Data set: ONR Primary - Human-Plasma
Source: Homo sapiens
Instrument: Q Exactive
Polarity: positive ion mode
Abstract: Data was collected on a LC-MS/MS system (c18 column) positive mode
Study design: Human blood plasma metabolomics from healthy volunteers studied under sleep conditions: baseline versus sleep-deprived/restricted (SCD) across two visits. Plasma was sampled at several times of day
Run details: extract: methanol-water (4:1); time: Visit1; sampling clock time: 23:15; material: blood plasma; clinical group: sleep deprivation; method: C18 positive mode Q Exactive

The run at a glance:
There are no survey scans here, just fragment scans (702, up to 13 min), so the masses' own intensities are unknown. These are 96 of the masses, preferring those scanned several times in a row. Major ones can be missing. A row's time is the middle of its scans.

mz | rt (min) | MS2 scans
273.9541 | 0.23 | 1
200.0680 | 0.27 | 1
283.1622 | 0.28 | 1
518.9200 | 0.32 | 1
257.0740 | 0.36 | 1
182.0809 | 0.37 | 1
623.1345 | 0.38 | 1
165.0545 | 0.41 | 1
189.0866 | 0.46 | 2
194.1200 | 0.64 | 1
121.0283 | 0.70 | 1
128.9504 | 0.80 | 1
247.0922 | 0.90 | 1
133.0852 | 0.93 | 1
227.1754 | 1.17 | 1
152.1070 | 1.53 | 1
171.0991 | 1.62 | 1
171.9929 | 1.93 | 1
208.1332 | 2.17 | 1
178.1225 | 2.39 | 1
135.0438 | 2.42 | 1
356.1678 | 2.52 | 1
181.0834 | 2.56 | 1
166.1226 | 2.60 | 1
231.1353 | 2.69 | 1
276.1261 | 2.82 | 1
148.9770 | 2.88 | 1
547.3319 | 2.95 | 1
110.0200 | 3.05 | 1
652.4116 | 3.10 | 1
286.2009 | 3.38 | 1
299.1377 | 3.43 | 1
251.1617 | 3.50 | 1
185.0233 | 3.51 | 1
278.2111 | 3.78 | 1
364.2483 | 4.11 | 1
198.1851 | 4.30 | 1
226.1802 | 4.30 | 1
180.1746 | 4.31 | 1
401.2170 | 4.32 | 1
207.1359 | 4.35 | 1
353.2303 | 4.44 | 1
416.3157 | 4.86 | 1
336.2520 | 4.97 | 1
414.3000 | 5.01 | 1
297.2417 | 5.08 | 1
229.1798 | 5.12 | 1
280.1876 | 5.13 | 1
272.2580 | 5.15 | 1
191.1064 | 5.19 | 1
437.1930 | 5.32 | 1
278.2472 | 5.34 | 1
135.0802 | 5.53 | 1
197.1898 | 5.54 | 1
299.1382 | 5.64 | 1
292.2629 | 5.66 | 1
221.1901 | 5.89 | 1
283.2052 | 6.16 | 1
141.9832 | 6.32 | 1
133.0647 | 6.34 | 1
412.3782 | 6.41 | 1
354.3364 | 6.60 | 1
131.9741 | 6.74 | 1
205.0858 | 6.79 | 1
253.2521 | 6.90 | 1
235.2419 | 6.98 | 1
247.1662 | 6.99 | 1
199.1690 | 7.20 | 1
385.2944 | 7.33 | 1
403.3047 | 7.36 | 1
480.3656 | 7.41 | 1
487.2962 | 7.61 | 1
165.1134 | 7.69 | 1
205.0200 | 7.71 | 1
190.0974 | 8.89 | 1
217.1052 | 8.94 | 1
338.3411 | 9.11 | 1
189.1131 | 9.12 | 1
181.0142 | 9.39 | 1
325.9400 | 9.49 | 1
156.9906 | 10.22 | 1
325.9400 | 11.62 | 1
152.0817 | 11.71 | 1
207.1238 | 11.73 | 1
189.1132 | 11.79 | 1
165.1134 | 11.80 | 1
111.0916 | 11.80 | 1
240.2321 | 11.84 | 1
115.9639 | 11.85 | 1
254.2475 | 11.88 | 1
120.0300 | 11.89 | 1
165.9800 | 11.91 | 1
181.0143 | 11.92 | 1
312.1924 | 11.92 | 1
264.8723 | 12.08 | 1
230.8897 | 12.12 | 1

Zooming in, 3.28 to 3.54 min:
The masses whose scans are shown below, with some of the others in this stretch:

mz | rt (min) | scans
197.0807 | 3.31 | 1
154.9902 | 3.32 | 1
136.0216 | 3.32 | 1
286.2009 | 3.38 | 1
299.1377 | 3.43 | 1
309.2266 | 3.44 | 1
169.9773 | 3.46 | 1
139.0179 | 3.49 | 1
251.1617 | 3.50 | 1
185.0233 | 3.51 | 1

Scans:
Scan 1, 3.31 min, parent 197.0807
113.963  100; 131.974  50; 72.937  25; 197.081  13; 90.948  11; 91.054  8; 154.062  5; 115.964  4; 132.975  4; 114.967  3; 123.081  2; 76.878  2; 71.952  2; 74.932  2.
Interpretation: C10H13O4+; most likely C10H12O4 as [M+H]+. No structure assigned. Some main peaks are unassigned, so the spectrum may be mixed.

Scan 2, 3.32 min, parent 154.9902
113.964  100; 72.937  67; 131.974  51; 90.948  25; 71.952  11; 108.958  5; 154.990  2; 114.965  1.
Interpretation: Likely inorganic or metal-containing ion. Confidence 0.80.

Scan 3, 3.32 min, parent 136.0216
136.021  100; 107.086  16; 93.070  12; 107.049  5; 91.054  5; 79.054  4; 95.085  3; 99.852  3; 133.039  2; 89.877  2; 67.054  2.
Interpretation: Tentative composition C7H6NS+.

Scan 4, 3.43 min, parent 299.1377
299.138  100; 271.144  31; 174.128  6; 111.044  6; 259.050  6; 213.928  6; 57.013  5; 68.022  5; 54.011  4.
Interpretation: C17H19N2O3+; most likely C17H18N2O3 as [M+H]+. No structure assigned. A better scan would help confirm this. Confidence 0.70.
Candidates for C17H18N2O3 [M+H]+, with the chance of each:
- 10% COC(=O)C1CCC2CCC(c3ccc(C#N)cc3)C(=O)N21
- 6% COC(=O)Cc1ccc(-n2nc(C)c3c2CCCC3=O)cc1
- 4% methyl 1-(8-formylquinolin-7-yl)piperidine-2-carboxylate, COC(=O)C1CCCCN1c1ccc2cccnc2c1C=O
- 4% COC(=O)C(C)NC(=O)c1cc(C2CC2)nc2ccccc12
- 76% something else
Peaks:
- m/z 111.044 C6H7O2+
- m/z 174.128 C12H16N+
- m/z 271.144 C16H19N2O2+ (CO lost)
- m/z 299.138 C17H19N2O3+ (precursor)

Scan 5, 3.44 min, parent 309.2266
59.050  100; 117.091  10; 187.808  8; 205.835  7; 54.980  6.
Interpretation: Tentatively PPG (5), CC(O)COC(C)COC(C)COC(C)COC(C)CO or a related isomer (C15H32O6, [M+H]+). Confidence 0.51.
Candidates for C15H32O6 [M+H]+, with the chance of each:
- 23% PPG (5), CC(O)COC(C)COC(C)COC(C)COC(C)CO
- 77% something else
Peaks:
- m/z 59.050 C3H7O+
- m/z 117.091 C6H13O2+

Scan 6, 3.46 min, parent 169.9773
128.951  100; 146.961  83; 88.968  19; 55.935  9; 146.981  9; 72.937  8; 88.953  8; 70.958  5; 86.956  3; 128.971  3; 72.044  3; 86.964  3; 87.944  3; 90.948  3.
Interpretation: Likely inorganic or metal-containing ion. Confidence 0.80.

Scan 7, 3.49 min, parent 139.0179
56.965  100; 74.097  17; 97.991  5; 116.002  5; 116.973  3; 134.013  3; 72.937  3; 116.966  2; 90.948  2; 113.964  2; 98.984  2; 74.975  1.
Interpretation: Likely inorganic or metal-containing ion. Confidence 0.80.

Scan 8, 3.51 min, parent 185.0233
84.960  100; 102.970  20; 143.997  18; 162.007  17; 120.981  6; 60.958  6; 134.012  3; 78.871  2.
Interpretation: Likely calcium adduct ion: CaC5H9N2O3+. Confidence 0.93.

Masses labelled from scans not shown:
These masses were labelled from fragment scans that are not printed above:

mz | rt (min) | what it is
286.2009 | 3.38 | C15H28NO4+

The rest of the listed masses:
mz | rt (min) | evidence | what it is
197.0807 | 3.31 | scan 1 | probably C10H12O4 [M+H]+ (the spectrum may be mixed)
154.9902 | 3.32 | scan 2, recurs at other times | probably an inorganic or metal-containing ion (perhaps background, or a peak's tail)
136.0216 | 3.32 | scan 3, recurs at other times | tentatively C7H6NS+ (perhaps background, or a peak's tail)
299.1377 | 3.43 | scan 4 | probably C17H18N2O3 [M+H]+
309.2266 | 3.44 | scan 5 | tentatively PPG (5) or an isomer, C15H32O6 [M+H]+, usually a lab contaminant
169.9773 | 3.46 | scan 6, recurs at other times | probably an inorganic or metal-containing ion (perhaps background, or a peak's tail)
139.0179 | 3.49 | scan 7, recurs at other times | probably an inorganic or metal-containing ion (perhaps background, or a peak's tail)
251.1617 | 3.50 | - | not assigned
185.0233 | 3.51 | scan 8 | probably a calcium adduct ion